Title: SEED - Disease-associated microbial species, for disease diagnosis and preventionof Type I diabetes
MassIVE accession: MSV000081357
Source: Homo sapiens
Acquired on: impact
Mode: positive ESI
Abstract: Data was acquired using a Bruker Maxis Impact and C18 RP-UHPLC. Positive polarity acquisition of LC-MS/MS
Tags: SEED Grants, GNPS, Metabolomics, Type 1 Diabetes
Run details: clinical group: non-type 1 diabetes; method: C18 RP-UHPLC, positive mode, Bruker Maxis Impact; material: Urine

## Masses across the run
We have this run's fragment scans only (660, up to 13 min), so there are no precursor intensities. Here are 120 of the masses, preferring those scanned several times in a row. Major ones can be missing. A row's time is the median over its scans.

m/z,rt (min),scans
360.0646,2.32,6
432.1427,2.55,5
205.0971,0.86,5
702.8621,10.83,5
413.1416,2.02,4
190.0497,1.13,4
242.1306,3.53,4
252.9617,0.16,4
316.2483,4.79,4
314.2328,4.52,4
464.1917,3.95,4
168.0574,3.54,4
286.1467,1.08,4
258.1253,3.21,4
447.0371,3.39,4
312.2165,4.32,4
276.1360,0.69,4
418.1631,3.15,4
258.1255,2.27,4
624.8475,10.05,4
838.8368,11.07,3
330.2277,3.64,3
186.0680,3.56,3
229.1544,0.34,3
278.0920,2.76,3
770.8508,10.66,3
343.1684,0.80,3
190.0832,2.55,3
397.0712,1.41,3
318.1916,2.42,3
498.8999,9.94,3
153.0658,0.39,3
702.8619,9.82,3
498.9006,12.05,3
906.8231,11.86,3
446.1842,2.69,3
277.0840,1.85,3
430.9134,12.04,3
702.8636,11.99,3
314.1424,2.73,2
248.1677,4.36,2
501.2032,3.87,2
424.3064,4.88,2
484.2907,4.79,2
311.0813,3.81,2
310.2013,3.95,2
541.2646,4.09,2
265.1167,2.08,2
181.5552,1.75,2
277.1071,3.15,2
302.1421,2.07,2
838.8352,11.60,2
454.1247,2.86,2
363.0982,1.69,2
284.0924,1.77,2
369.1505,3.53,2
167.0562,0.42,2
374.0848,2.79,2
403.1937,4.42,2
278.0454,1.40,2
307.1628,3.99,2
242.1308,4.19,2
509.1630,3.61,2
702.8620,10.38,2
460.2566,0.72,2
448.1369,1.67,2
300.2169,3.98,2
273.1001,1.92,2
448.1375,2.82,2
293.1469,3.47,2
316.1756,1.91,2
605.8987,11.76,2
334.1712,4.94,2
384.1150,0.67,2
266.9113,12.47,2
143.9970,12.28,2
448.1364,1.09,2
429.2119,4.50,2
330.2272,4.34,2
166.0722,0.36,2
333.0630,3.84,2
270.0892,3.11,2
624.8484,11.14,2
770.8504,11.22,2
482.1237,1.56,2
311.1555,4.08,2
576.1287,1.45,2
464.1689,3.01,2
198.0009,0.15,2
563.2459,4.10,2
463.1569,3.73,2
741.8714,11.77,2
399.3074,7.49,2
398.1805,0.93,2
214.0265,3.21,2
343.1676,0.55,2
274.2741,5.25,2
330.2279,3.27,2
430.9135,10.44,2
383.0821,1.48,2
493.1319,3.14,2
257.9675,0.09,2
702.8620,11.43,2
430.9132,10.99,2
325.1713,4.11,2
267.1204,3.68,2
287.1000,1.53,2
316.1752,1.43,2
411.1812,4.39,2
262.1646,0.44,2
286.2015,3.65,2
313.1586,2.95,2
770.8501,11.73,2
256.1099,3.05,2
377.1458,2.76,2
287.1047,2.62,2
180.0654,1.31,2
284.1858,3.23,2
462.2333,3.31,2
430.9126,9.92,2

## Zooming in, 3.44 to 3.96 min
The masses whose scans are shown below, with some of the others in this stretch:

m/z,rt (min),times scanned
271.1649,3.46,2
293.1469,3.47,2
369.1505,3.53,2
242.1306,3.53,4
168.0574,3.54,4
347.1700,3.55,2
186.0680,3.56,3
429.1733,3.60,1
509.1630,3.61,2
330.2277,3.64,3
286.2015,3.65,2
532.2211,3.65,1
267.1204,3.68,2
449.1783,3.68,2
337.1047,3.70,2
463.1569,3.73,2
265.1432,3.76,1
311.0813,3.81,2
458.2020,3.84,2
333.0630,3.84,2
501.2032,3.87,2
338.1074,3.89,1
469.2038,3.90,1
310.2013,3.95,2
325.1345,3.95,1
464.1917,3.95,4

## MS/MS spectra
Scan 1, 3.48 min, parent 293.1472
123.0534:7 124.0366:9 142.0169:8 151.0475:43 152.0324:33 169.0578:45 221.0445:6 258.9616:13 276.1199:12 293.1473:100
Likely formula C13H22N2O4 ([M+Na]+, ion C13H22N2NaO4+). (p = 0.98). Likely class: Carboxylic acids and derivatives.
Annotated peaks: m/z 293.1473 precursor; m/z 276.1199 C13H19NNaO4+ (loss of NH3); m/z 169.0578 C5H10N2NaO3+; m/z 152.0324 C5H7NNaO3+; m/z 151.0475 C5H8N2NaO2+; m/z 124.0366 C4H7NNaO2+; m/z 123.0534 C4H8N2NaO+

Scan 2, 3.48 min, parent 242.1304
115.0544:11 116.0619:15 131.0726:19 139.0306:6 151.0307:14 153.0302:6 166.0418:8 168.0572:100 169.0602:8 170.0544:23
C13H20ClNO, seen as [M+H]+; assigned to threo-Dihydrobupropion, CC(NC(C)(C)C)C(O)c1cccc(Cl)c1. (p = 0.90). Likely class: Benzene and substituted derivatives.
Candidates for C13H20ClNO [M+H]+, with the chance of each: threo-Dihydrobupropion, CC(NC(C)(C)C)C(O)c1cccc(Cl)c1: 0.90; other: 0.10
Annotated peaks: m/z 168.0572 C9H11ClN+ (loss of C4H10O); m/z 139.0306 C8H8Cl+; m/z 116.0619 C9H8+•; m/z 115.0544 C9H7+

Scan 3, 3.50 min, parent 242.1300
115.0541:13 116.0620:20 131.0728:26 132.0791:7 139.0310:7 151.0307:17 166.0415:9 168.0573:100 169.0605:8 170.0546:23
[M+H]+ of C13H20ClNO; best candidate, uncertain: threo-Dihydrobupropion, CC(NC(C)(C)C)C(O)c1cccc(Cl)c1. (p = 0.69). Likely class: Benzene and substituted derivatives.
Candidates for C13H20ClNO [M+H]+, with the chance of each: threo-Dihydrobupropion, CC(NC(C)(C)C)C(O)c1cccc(Cl)c1: 0.69; other: 0.31
Annotated peaks: m/z 168.0573 C9H11ClN+ (loss of C4H10O); m/z 139.0310 C8H8Cl+; m/z 116.0620 C9H8+•; m/z 115.0541 C9H7+

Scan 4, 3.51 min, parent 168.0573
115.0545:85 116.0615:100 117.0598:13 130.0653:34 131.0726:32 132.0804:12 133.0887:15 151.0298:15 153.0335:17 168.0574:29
The ion is C9H11ClN+. Possibly formed in the source.

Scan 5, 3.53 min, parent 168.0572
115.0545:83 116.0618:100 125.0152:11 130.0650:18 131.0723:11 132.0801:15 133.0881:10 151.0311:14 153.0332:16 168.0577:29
The ion is C9H11ClN+. (p = 1.00). Likely class: Benzene and substituted derivatives. Possibly formed in the source.
Annotated peaks: m/z 168.0577 precursor; m/z 153.0332 C8H8ClN+•; m/z 151.0311 C9H8Cl+ (loss of NH3); m/z 132.0801 C9H10N+ (loss of HCl); m/z 125.0152 C7H6Cl+ (loss of C2H5N); m/z 116.0618 C9H8+•

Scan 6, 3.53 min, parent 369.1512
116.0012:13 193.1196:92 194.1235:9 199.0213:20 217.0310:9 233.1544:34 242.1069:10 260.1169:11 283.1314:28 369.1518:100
Ion formula probably C16H26NaO8+. (p = 0.64).
Annotated peaks: m/z 369.1518 precursor; m/z 233.1544 C15H21O2+; m/z 217.0310 C6H10NaO7+; m/z 199.0213 C6H8NaO6+; m/z 193.1196 C10H18NaO2+

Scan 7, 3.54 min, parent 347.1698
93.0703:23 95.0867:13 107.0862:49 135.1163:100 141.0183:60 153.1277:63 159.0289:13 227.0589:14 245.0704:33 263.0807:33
Likely formula C16H26O8 ([M+H]+, ion C16H27O8+). (p = 0.84).
Annotated peaks: m/z 159.0289 C6H7O5+; m/z 153.1277 C10H17O+; m/z 141.0183 C6H5O4+; m/z 135.1163 C10H15+; m/z 107.0862 C8H11+; m/z 93.0703 C7H9+

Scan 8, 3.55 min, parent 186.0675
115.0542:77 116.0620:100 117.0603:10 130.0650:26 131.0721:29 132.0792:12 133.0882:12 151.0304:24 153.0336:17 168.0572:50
Ion formula probably C9H13ClNO+. (p = 0.90). Likely class: Benzene and substituted derivatives. Possibly formed in the source.
Annotated peaks: m/z 168.0572 C9H11ClN+ (loss of H2O); m/z 153.0336 C8H8ClN+•; m/z 151.0304 C9H8Cl+ (loss of H2O + NH3); m/z 116.0620 C9H8+•

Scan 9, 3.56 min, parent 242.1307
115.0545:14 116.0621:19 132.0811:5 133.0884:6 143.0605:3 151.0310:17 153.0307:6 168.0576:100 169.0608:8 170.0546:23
C13H20ClNO, seen as [M+H]+; assigned to threo-Dihydrobupropion, CC(NC(C)(C)C)C(O)c1cccc(Cl)c1. (p = 0.92). Likely class: Benzene and substituted derivatives.
Candidates for C13H20ClNO [M+H]+, with the chance of each: threo-Dihydrobupropion, CC(NC(C)(C)C)C(O)c1cccc(Cl)c1: 0.92; other: 0.08
Annotated peaks: m/z 168.0576 C9H11ClN+ (loss of C4H10O); m/z 132.0811 C9H10N+; m/z 116.0621 C9H8+•; m/z 115.0545 C9H7+

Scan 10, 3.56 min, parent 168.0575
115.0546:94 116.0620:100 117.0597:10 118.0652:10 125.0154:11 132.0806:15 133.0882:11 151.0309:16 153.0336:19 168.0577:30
The ion is C9H11ClN+. (p = 1.00). Likely class: Benzene and substituted derivatives. Possibly formed in the source.
Annotated peaks: m/z 168.0577 precursor; m/z 153.0336 C8H8ClN+•; m/z 151.0309 C9H8Cl+ (loss of NH3); m/z 132.0806 C9H10N+ (loss of HCl); m/z 125.0154 C7H6Cl+ (loss of C2H5N); m/z 116.0620 C9H8+•

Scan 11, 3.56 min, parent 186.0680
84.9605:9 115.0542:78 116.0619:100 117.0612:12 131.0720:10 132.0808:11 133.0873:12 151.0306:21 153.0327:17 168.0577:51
Ion formula probably C9H13ClNO+. (p = 0.90). Likely class: Benzene and substituted derivatives. Possibly formed in the source.
Annotated peaks: m/z 168.0577 C9H11ClN+ (loss of H2O); m/z 151.0306 C9H8Cl+ (loss of H2O + NH3); m/z 132.0808 C9H10N+; m/z 116.0619 C9H8+•

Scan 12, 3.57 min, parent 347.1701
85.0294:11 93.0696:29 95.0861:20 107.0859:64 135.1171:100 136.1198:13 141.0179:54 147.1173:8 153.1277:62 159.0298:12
Likely formula C16H26O8 ([M+H]+, ion C16H27O8+). (p = 0.85).
Annotated peaks: m/z 159.0298 C6H7O5+; m/z 153.1277 C10H17O+; m/z 147.1173 C11H15+; m/z 141.0179 C6H5O4+; m/z 135.1171 C10H15+; m/z 107.0859 C8H11+; m/z 95.0861 C7H11+; m/z 93.0696 C7H9+; m/z 85.0294 C4H5O2+

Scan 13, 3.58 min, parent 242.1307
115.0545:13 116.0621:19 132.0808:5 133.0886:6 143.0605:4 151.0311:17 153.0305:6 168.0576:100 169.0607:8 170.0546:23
C13H20ClNO, seen as [M+H]+; assigned to threo-Dihydrobupropion, CC(NC(C)(C)C)C(O)c1cccc(Cl)c1. (p = 0.92). Likely class: Benzene and substituted derivatives.
Candidates for C13H20ClNO [M+H]+, with the chance of each: threo-Dihydrobupropion, CC(NC(C)(C)C)C(O)c1cccc(Cl)c1: 0.92; other: 0.08
Annotated peaks: m/z 168.0576 C9H11ClN+ (loss of C4H10O); m/z 132.0808 C9H10N+; m/z 116.0621 C9H8+•; m/z 115.0545 C9H7+

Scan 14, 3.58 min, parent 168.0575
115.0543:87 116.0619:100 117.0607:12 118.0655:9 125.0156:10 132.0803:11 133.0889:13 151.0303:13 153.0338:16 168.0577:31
The ion is C9H11ClN+. (p = 1.00). Likely class: Benzene and substituted derivatives. Possibly formed in the source.
Annotated peaks: m/z 168.0577 precursor; m/z 153.0338 C8H8ClN+•; m/z 151.0303 C9H8Cl+ (loss of NH3); m/z 132.0803 C9H10N+ (loss of HCl); m/z 125.0156 C7H6Cl+ (loss of C2H5N); m/z 116.0619 C9H8+•

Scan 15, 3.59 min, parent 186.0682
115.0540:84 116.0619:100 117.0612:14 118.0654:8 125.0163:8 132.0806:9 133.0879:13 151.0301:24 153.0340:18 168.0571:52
Ion formula probably C9H13ClNO+. (p = 0.90). Likely class: Benzene and substituted derivatives. Possibly formed in the source.
Annotated peaks: m/z 168.0571 C9H11ClN+ (loss of H2O); m/z 153.0340 C8H8ClN+•; m/z 151.0301 C9H8Cl+ (loss of H2O + NH3); m/z 132.0806 C9H10N+; m/z 125.0163 C7H6Cl+ (loss of C2H7NO); m/z 116.0619 C9H8+•

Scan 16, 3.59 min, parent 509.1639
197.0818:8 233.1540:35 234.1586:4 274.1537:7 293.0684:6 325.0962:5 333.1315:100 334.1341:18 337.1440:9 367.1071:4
Ion formula probably C22H30NaO12+. (p = 0.51).
Annotated peaks: m/z 337.1440 C21H21O4+; m/z 333.1315 C16H22NaO6+; m/z 233.1540 C15H21O2+; m/z 197.0818 C10H13O4+

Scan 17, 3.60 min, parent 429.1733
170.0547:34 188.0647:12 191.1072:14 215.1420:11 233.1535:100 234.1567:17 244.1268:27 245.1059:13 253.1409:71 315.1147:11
The ion is C18H30NaO10+. This scan alone may not settle the call. (p = 0.96).
Annotated peaks: m/z 253.1409 C12H22NaO4+; m/z 233.1535 C15H21O2+; m/z 191.1072 C12H15O2+

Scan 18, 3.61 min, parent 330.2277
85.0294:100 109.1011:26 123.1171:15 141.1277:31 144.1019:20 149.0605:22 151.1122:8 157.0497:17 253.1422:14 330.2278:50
CAR 10:1;O, C17H31NO5, [M+H]+; acylcarnitine by its class-specific fragments. Only the carbons, unsaturation and extra oxygens of the chain are known.
Annotated peaks: m/z 330.2278 precursor; m/z 157.0497 C7H9O4+; m/z 151.1122 C10H15O+; m/z 149.0605 C9H9O2+; m/z 144.1019 C7H14NO2+; m/z 141.1277 C9H17O+; m/z 123.1171 C9H15+; m/z 109.1011 C8H13+; m/z 85.0294 C4H5O2+

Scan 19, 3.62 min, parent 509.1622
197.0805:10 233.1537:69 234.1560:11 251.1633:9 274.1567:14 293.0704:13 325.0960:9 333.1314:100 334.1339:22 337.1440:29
Likely formula C22H30O12 ([M+Na]+, ion C22H30NaO12+). This ion alone may not settle the call. (p = 0.85).
Annotated peaks: m/z 337.1440 C21H21O4+; m/z 333.1314 C16H22NaO6+; m/z 274.1567 C17H22O3+•; m/z 251.1633 C15H23O3+; m/z 233.1537 C15H21O2+; m/z 197.0805 C10H13O4+

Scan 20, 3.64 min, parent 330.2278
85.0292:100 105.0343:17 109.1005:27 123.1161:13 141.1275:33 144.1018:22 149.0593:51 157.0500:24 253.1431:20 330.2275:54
acylcarnitine; CAR 10:1;O; C17H31NO5; [M+H]+.
Annotated peaks: m/z 330.2275 precursor; m/z 253.1431 C14H21O4+; m/z 157.0500 C7H9O4+; m/z 149.0593 C9H9O2+; m/z 144.1018 C7H14NO2+; m/z 141.1275 C9H17O+; m/z 123.1161 C9H15+; m/z 109.1005 C8H13+; m/z 105.0343 C7H5O+; m/z 85.0292 C4H5O2+

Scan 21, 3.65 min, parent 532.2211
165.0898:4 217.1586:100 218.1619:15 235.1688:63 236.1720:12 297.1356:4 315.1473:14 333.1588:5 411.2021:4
Ion formula probably C24H38NO10S+. (p = 0.67).
Annotated peaks: m/z 315.1473 C12H27O7S+; m/z 235.1688 C15H23O2+; m/z 217.1586 C15H21O+

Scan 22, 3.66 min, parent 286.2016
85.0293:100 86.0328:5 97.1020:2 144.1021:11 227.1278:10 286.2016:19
Fragments are those of a acylcarnitine. Mass fits CAR 8:1, C15H27NO4, as [M+H]+. The chain is known only by its carbons and double bonds.
Annotated peaks: m/z 286.2016 precursor; m/z 227.1278 C12H19O4+ (loss of C3H9N); m/z 144.1021 C7H14NO2+; m/z 85.0293 C4H5O2+

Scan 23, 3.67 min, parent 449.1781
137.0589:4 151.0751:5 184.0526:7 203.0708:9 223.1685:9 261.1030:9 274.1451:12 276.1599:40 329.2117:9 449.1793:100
The ion is C21H30NaO9+. This ion alone may not settle the call.

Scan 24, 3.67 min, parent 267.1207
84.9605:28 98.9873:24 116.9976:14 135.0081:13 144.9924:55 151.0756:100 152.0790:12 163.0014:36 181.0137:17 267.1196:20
Ion formula probably C12H20NaO5+. This ion alone may not settle the call. Much of the strong signal is not assigned to this ion.

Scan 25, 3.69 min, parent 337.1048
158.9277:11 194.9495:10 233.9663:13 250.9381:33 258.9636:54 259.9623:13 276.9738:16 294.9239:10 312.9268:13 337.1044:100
Ion formula probably C18H18NaO5+. This scan alone may not settle the call. Much of the strong signal is not assigned to this ion.

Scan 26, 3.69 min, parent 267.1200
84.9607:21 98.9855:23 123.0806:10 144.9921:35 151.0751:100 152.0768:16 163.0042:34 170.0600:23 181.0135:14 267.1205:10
Ion formula probably C12H20NaO5+. This ion alone may not settle the call. Much of the strong signal is not assigned to this ion.

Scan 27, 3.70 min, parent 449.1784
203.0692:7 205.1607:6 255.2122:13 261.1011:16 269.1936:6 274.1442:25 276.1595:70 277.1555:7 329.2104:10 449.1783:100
The ion is C21H30NaO9+. This ion alone may not settle the call.

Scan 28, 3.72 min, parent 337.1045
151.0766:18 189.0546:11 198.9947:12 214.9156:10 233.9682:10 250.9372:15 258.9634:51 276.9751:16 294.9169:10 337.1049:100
Ion formula probably C18H18NaO5+. This scan alone may not settle the call.

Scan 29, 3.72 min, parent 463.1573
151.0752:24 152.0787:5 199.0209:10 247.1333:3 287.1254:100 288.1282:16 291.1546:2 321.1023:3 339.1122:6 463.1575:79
Likely formula C21H28O10 ([M+Na]+, ion C21H28NaO10+). (p = 0.94).
Candidates for C21H28O10 [M+Na]+, with the chance of each: gamma-CEHC glucuronide, Cc1c(OC2OC(C(=O)O)C(O)C(O)C2O)cc2c(c1C)OC(C)(CCC(=O)O)CC2: 0.44; other: 0.56
Annotated peaks: m/z 463.1575 precursor; m/z 287.1254 C15H20NaO4+; m/z 199.0209 C6H8NaO6+; m/z 151.0752 C9H11O2+

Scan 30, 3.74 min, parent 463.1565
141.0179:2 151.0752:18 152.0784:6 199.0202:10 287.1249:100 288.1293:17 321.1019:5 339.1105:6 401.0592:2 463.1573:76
Likely formula C21H28O10 ([M+Na]+, ion C21H28NaO10+). (p = 0.90). Likely class: Organooxygen compounds. This ion alone may not settle the call.
Annotated peaks: m/z 463.1573 precursor; m/z 287.1249 C15H20NaO4+; m/z 151.0752 C9H11O2+

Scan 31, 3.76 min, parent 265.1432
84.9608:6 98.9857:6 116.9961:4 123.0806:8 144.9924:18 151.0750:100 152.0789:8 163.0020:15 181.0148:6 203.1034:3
Likely formula C15H20O4 ([M+H]+, ion C15H21O4+). (p = 0.95). Likely class: Benzopyrans.
Annotated peaks: m/z 151.0750 C9H11O2+; m/z 123.0806 C8H11O+

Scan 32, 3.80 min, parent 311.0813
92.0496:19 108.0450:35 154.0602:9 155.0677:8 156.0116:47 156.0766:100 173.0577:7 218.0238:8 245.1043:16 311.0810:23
Likely Sulfadimethoxine, COc1cc(NS(=O)(=O)c2ccc(N)cc2)nc(OC)n1 (C12H14N4O4S, [M+H]+). (p = 0.79).
Candidates for C12H14N4O4S [M+H]+, with the chance of each: Sulfadimethoxine, COc1cc(NS(=O)(=O)c2ccc(N)cc2)nc(OC)n1: 0.79; sulphamoprine, COc1cc(OC)nc(NS(=O)(=O)c2ccc(N)cc2)n1: 0.09; Sulfadoxine, COc1ncnc(NS(=O)(=O)c2ccc(N)cc2)c1OC: 0.05; other: 0.07
Annotated peaks: m/z 311.0810 precursor; m/z 245.1043 C12H13N4O2+ (loss of H2O2S); m/z 218.0238 C6H8N3O4S+ (loss of C6H7N); m/z 156.0766 C6H10N3O2+; m/z 156.0116 C6H6NO2S+; m/z 154.0602 C6H8N3O2+; m/z 108.0450 C6H6NO+; m/z 92.0496 C6H6N+

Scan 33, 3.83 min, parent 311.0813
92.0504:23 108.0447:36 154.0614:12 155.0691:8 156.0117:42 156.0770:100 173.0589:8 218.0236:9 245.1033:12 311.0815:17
Likely Sulfadimethoxine, COc1cc(NS(=O)(=O)c2ccc(N)cc2)nc(OC)n1 (C12H14N4O4S, [M+H]+). (p = 0.79). Likely class: Benzene and substituted derivatives.
Candidates for C12H14N4O4S [M+H]+, with the chance of each: Sulfadimethoxine, COc1cc(NS(=O)(=O)c2ccc(N)cc2)nc(OC)n1: 0.79; sulphamoprine, COc1cc(OC)nc(NS(=O)(=O)c2ccc(N)cc2)n1: 0.09; Sulfadoxine, COc1ncnc(NS(=O)(=O)c2ccc(N)cc2)c1OC: 0.05; other: 0.07
Annotated peaks: m/z 311.0815 precursor; m/z 245.1033 C12H13N4O2+ (loss of H2O2S); m/z 218.0236 C6H8N3O4S+ (loss of C6H7N); m/z 156.0770 C6H10N3O2+; m/z 156.0117 C6H6NO2S+; m/z 154.0614 C6H8N3O2+; m/z 108.0447 C6H6NO+; m/z 92.0504 C6H6N+

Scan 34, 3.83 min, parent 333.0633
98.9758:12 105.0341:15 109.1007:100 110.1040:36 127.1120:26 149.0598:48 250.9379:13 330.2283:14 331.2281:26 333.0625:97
Comes out with scan 32, and the two masses fit one molecule, C12H14N4O4S, as [M+H]+ there and [M+Na]+ here. Going by this scan only: Reads as inorganic or metal-containing ion. This scan alone may not settle the call. (p = 0.78)

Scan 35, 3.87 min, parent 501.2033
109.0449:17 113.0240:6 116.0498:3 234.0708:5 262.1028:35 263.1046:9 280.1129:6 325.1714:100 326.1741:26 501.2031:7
Likely formula C26H29FN2O7 ([M+H]+, ion C26H30FN2O7+). (p = 0.94).
Candidates for C26H29FN2O7 [M+H]+, with the chance of each: CN(C)CCC=C(c1ccc(F)cc1)c1ccc(C#N)cc1COC1OC(C(=O)O)C(O)C(O)C1O (in silico): 0.09; CCN(CCCC1(c2ccc(F)cc2)OCc2cc(C#N)ccc21)C1OC(C(=O)O)C(O)C(O)C1O (in silico): 0.03; C[N+](C)(CCCC1(c2ccc(F)cc2)OCc2cc(C#N)ccc21)C1OC(C(=O)[O-])C(O)C(O)C1O (in silico): 0.03; other: 0.85
Annotated peaks: m/z 501.2031 precursor; m/z 325.1714 C20H22FN2O+; m/z 280.1129 C18H15FNO+; m/z 262.1028 C18H13FN+; m/z 234.0708 C16H9FN+; m/z 109.0449 C7H6F+

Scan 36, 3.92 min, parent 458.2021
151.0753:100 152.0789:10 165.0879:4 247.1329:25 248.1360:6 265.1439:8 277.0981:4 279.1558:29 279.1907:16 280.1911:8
Likely formula C21H28O10 ([M+NH4]+, ion C21H32NO10+). (p = 0.92). Likely class: Organooxygen compounds.
Candidates for C21H28O10 [M+NH4]+, with the chance of each: gamma-CEHC glucuronide, Cc1c(OC2OC(C(=O)O)C(O)C(O)C2O)cc2c(c1C)OC(C)(CCC(=O)O)CC2: 0.38; Cc1c(O)cc2c(c1C)OC(C)(CCC(=O)OC1OC(C(=O)O)C(O)C(O)C1O)CC2 (in silico): 0.03; other: 0.59
Annotated peaks: m/z 265.1439 C15H21O4+; m/z 247.1329 C15H19O3+; m/z 151.0753 C9H11O2+

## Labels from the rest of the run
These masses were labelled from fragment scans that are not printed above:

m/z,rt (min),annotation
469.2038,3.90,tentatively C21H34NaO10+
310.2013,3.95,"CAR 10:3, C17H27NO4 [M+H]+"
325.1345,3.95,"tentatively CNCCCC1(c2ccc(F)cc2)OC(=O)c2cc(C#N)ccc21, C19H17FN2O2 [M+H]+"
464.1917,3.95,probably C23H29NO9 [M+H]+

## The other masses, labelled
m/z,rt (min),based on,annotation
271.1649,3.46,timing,probably [M+H]+ of the molecule that gives 293.1469 (C13H22N2O4)
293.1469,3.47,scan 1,probably C13H22N2O4 [M+Na]+
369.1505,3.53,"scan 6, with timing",probably [M+Na]+ of the molecule that gives 347.1700 (C16H26O8)
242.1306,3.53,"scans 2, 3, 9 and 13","threo-Dihydrobupropion, C13H20ClNO [M+H]+"
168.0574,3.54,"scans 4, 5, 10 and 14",probably C9H11ClN+
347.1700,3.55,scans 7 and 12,probably C16H26O8 [M+H]+
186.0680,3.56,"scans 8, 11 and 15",tentatively C9H13ClNO+
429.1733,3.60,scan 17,probably C18H30NaO10+
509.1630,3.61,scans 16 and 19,probably C22H30O12 [M+Na]+
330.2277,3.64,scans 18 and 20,"CAR 10:1;O, C17H31NO5 [M+H]+"
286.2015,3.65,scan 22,"CAR 8:1, C15H27NO4 [M+H]+"
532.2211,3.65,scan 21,tentatively C24H38NO10S+
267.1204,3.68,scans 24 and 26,tentatively C12H20NaO5+ (the spectrum may be mixed)
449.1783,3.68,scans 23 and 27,probably C21H30NaO9+
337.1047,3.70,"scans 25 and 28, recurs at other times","tentatively C18H18NaO5+ (the spectrum may be mixed) (perhaps background, or a peak's tail)"
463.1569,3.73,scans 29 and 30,probably C21H28O10 [M+Na]+
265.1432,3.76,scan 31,probably C15H20O4 [M+H]+
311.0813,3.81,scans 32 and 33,"likely Sulfadimethoxine, C12H14N4O4S [M+H]+, often an added standard"
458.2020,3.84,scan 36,probably C21H28O10 [M+NH4]+
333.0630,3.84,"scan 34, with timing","probably [M+Na]+ of the molecule that gives 311.0813 (likely Sulfadimethoxine), often an added standard"
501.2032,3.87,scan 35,probably C26H29FN2O7 [M+H]+
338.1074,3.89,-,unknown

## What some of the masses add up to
- At 3.47 min, 2 masses probably come from one molecule, C13H22N2O4: 293.1469 [M+Na]+ and 271.1649 [M+H]+.
- At 3.55 min, 2 masses probably come from one molecule, C16H26O8: 347.1700 [M+H]+ and 369.1505 [M+Na]+.
- At 3.81 min, 2 masses probably come from one molecule, likely Sulfadimethoxine (C12H14N4O4S), often an added standard: 311.0813 [M+H]+ and 333.0630 [M+Na]+.